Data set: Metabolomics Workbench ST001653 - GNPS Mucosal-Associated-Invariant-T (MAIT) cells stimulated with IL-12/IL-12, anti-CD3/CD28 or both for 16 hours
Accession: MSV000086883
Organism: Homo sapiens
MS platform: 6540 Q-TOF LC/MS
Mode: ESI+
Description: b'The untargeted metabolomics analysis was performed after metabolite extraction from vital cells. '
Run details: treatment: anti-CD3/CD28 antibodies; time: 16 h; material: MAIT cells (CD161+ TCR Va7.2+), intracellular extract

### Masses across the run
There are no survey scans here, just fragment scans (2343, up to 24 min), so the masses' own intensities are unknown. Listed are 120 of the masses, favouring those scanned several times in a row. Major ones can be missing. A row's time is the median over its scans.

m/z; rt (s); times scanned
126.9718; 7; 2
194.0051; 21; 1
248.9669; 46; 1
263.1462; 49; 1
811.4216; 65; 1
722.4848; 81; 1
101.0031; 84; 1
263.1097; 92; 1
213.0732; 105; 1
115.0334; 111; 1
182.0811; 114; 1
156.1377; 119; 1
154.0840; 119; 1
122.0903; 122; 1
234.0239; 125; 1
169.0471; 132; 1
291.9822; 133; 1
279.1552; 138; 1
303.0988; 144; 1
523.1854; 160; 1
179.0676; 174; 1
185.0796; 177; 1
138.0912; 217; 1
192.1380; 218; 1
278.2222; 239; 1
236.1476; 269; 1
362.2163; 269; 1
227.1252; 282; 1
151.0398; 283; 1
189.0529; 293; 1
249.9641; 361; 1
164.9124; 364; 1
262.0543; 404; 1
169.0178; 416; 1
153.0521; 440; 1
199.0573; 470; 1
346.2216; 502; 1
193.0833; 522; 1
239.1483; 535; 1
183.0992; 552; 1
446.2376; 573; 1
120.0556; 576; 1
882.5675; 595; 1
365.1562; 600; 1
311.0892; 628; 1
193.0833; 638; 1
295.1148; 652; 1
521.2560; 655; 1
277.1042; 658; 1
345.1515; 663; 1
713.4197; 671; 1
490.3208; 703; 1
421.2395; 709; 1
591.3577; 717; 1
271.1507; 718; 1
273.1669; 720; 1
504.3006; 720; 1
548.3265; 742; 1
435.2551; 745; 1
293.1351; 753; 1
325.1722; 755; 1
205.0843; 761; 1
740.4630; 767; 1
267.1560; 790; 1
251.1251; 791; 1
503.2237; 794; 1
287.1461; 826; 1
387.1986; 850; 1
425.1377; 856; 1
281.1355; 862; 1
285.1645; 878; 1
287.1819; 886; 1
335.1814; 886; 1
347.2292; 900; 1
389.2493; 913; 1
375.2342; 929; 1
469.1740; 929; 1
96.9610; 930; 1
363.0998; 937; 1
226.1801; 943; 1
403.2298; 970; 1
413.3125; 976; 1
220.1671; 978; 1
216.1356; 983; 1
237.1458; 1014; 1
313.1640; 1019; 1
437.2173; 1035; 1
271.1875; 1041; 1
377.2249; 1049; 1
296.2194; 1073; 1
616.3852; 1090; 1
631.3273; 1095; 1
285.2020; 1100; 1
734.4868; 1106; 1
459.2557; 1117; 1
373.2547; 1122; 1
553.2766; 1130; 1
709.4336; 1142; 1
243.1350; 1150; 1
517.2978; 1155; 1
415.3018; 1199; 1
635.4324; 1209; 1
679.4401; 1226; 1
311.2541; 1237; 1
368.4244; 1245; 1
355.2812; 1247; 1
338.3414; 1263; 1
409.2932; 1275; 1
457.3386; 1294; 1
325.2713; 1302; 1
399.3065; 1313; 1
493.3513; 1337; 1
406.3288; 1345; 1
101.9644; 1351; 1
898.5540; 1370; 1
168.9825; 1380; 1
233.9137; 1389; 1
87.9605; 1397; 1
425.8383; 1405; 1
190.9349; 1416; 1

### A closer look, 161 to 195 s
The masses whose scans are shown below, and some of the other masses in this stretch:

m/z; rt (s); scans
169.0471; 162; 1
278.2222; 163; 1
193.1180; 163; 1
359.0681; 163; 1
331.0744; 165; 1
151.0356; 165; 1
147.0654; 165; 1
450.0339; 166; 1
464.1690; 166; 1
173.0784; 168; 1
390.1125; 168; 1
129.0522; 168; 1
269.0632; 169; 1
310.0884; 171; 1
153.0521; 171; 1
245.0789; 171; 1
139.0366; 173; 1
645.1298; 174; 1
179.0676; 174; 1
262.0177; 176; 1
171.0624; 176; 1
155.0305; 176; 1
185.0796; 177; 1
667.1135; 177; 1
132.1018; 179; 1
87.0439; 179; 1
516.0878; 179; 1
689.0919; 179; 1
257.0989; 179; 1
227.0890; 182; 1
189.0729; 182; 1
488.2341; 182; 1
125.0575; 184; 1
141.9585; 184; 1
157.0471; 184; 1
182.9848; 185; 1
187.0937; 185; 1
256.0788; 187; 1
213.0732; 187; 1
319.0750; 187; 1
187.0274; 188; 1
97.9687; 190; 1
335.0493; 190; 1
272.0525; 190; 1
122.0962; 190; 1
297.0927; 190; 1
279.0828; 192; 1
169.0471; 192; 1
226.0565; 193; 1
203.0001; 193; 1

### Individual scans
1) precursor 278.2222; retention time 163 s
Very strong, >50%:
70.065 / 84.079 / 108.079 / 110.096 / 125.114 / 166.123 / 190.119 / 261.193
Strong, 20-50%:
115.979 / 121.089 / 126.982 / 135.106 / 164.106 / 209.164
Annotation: Best ion formula, uncertain: C16H28N3O+.

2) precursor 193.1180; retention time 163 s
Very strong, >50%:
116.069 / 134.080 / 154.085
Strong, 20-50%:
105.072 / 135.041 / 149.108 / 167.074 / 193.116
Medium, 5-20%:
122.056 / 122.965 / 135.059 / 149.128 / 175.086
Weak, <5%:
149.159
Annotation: Losses from the precursor: CO2 to 149.128. Small ions: 134.080 C5H12NO3+.

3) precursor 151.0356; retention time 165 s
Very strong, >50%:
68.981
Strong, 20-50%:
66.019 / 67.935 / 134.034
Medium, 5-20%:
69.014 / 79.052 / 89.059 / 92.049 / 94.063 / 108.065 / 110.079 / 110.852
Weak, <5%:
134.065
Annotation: No annotation.

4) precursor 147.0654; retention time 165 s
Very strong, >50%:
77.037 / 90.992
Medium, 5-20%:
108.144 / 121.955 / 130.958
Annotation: Ion C6H11O4+, likely [M+H]+ of C6H10O4; structure open. Some main peaks are unassigned, so the spectrum may be mixed.

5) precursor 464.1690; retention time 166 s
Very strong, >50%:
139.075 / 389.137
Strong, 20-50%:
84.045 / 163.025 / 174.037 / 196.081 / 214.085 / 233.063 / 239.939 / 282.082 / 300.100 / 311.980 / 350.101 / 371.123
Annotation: Losses from the precursor: C2H5NO2 to 389.137. Small ions: 84.045 C4H6NO+. Often a marker: 84.045 (glutamate or glutamine fragment); isomers are possible.

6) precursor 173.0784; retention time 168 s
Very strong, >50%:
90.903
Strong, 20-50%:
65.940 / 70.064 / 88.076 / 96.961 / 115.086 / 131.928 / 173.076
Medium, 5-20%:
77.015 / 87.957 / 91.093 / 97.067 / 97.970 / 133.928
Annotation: Likely inorganic or metal-containing ion. A better scan would help confirm this.

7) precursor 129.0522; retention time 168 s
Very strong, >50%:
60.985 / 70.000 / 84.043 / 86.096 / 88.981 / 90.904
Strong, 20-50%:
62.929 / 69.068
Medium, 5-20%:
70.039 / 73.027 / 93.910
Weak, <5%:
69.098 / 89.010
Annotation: Likely inorganic or metal-containing ion. A better scan would help confirm this.

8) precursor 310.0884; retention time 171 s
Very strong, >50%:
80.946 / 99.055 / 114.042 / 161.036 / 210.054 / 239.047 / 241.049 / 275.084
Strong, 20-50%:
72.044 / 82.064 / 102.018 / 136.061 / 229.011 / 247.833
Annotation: Small ions: 102.018 C3H4NO3+, 99.055 C4H7N2O+, 72.044 C3H6NO+.

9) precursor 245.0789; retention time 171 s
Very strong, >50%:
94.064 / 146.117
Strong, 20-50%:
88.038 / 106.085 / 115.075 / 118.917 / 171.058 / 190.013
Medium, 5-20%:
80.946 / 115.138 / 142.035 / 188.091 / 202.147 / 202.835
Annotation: Small ions: 106.085 C4H12NO2+, 94.064 C6H8N+, 88.038 C3H6NO2+.

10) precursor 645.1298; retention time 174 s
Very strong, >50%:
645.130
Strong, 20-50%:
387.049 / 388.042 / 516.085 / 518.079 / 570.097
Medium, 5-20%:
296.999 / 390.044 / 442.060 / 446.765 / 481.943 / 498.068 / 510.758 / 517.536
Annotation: Losses from the precursor: C2H5NO2 to 570.097, C5H7NO3 to 516.085.

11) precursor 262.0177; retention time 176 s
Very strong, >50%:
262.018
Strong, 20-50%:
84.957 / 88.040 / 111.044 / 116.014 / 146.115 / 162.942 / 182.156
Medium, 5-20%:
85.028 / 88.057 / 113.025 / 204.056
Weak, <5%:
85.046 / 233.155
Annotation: Unassigned.

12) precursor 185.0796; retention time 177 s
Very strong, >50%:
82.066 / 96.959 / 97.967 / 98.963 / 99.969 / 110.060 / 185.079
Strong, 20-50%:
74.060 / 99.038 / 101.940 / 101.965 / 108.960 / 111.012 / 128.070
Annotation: Small ions: 110.060 C6H8NO+, 82.066 C5H8N+, 74.060 C3H8NO+.

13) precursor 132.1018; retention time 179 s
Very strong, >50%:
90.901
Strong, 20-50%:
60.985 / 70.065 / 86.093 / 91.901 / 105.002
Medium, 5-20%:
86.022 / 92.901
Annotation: Ion C6H14NO2+, likely [M+H]+ of C6H13NO2; structure open. Some main peaks are unassigned, so the spectrum may be mixed.

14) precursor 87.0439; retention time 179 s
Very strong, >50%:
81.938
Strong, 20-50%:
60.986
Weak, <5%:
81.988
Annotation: Ion C4H7O2+, likely [M+H]+ of C4H6O2; structure open. Some main peaks are unassigned, so the spectrum may be mixed.

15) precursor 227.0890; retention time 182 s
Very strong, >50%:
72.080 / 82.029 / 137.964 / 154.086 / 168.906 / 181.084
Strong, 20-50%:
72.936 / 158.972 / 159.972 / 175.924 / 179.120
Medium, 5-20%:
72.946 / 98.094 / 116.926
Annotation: Losses from the precursor: CH2O2 to 181.084. Small ions: 154.086 C8H12NO2+, 82.029 C4H4NO+, 72.080 C4H10N+.

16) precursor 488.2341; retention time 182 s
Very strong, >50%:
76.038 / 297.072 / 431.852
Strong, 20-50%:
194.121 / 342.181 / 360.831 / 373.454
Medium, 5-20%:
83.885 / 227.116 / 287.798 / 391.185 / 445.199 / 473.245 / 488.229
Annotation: Best ion formula, uncertain: C20H34N5O9+. A better scan would help confirm this.
Annotated peaks:
  m/z 297.072 C12H13N2O7+
  m/z 342.181 C19H24N3O3+
  m/z 391.185 C18H25N5O5+•
  m/z 488.229 precursor

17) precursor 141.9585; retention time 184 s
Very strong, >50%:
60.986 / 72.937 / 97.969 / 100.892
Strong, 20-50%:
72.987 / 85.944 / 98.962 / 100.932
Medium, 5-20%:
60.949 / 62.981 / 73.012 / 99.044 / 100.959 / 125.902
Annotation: Likely inorganic or metal-containing ion.

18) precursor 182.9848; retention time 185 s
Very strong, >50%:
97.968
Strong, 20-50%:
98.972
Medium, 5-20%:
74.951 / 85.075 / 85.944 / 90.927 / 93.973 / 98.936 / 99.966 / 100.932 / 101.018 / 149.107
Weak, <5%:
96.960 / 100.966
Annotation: Likely inorganic or metal-containing ion.

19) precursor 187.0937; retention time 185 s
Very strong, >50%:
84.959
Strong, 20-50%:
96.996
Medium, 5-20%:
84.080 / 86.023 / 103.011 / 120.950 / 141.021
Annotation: Small ions: 84.080 C5H10N+. Often a marker: 84.080 (lysine or pipecolate immonium); isomers are possible.

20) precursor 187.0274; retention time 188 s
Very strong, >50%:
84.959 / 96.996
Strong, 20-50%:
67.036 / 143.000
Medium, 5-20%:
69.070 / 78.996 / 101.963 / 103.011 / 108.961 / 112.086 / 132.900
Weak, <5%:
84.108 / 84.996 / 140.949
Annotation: Not annotated.

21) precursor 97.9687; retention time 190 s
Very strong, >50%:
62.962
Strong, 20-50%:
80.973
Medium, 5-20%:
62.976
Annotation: Likely inorganic or metal-containing ion. A better scan would help confirm this.

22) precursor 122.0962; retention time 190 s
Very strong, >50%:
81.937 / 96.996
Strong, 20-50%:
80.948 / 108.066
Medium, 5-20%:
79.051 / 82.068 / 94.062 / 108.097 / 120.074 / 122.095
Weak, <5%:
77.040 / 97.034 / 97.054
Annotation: Best ion formula, uncertain: C8H12N+. Some main peaks are unassigned, so the spectrum may be mixed.

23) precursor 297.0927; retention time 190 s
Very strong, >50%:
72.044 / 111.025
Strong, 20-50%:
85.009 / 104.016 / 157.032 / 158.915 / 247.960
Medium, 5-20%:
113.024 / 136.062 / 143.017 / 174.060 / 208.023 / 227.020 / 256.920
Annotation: Small ions: 113.024 C5H5O3+, 72.044 C3H6NO+.

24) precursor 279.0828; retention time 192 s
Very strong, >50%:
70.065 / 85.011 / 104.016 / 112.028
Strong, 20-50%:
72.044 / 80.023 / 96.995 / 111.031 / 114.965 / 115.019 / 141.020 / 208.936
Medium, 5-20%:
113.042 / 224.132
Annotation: Best ion formula, uncertain: C10H19N2O3S2+.
Annotated peaks:
  m/z 70.065 C4H8N+
  m/z 72.044 C3H6NO+
  m/z 85.011 C4H5S+
  m/z 96.995 CH5O3S+
  m/z 104.016 C3H6NOS+
  m/z 111.031 C5H5NO2+•
  m/z 113.042 C6H9S+

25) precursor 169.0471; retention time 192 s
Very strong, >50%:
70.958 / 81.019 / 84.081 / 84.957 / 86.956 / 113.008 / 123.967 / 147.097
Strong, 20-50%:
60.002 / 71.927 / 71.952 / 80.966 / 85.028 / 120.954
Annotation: Small ions: 85.028 C4H5O2+.

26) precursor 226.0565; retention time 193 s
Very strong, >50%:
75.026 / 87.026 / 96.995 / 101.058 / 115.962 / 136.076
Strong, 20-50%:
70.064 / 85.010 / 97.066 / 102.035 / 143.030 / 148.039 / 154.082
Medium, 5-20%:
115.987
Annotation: Best ion formula, uncertain: C7H16NO3S2+.
Structure candidates for C7H15NO3S2 [M+H]+, most likely first:
  2-amino-5-(2-hydroxyethyldisulfanyl)pentanoic acid, NC(CCCSSCCO)C(=O)O: 0.12
  2-amino-3-(2-hydroxyethyldisulfanyl)-3-methylbutanoic acid, CC(C)(SSCCO)C(N)C(=O)O: 0.03
  something else: 0.85
Annotated peaks:
  m/z 70.064 C4H8N+
  m/z 75.026 C3H7S+
  m/z 85.010 C4H5S+
  m/z 87.026 C4H7S+
  m/z 96.995 CH5O3S+
  m/z 115.962 C3H2NS2+

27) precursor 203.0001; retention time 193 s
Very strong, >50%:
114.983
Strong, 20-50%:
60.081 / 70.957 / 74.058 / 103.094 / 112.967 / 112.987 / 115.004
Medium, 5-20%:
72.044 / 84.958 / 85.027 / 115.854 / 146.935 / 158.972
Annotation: Losses from the precursor: C5H8O4 to 70.957.

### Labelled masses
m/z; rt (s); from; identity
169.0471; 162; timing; probably [M+Na]+ of the molecule that gives 147.0654 (C6H10O4)
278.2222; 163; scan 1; tentatively C16H28N3O+
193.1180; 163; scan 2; unknown
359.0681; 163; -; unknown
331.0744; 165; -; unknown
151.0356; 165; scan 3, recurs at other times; unknown (perhaps background, or a peak's tail)
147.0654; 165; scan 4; probably C6H10O4 [M+H]+ (the spectrum may be mixed)
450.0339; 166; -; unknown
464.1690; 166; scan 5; unknown
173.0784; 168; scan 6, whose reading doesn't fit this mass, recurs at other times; unknown (perhaps background, or a peak's tail)
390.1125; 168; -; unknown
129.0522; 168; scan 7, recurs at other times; probably an inorganic or metal-containing ion (perhaps background, or a peak's tail)
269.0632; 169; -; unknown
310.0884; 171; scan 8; unknown
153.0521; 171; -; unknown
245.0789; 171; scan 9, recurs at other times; unknown (perhaps background, or a peak's tail)
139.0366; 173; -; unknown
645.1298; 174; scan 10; unknown
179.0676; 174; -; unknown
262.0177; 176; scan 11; unknown
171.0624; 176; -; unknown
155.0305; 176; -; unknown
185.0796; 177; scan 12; unknown
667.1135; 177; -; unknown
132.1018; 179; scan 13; probably C6H13NO2 [M+H]+ (the spectrum may be mixed)
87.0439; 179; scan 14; probably C4H6O2 [M+H]+ (the spectrum may be mixed)
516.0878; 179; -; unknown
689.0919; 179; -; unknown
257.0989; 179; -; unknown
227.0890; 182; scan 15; unknown
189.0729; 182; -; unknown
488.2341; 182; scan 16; tentatively C20H34N5O9+
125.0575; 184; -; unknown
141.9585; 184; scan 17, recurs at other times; probably an inorganic or metal-containing ion (perhaps background, or a peak's tail)
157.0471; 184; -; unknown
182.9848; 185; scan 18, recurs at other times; probably an inorganic or metal-containing ion (perhaps background, or a peak's tail)
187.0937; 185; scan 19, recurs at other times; unknown (perhaps background, or a peak's tail)
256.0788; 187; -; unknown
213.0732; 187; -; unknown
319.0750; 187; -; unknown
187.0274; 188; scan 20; unknown
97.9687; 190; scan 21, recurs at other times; probably an inorganic or metal-containing ion (perhaps background, or a peak's tail)
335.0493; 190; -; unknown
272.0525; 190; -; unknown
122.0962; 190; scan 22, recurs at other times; tentatively C8H12N+ (the spectrum may be mixed) (perhaps background, or a peak's tail)
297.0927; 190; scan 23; unknown
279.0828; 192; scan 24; tentatively C10H19N2O3S2+
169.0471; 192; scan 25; unknown
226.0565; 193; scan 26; tentatively C7H16NO3S2+
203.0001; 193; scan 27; unknown

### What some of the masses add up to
- At 165 s, 2 masses probably come from one molecule, C6H10O4: 147.0654 [M+H]+ and 169.0471 [M+Na]+.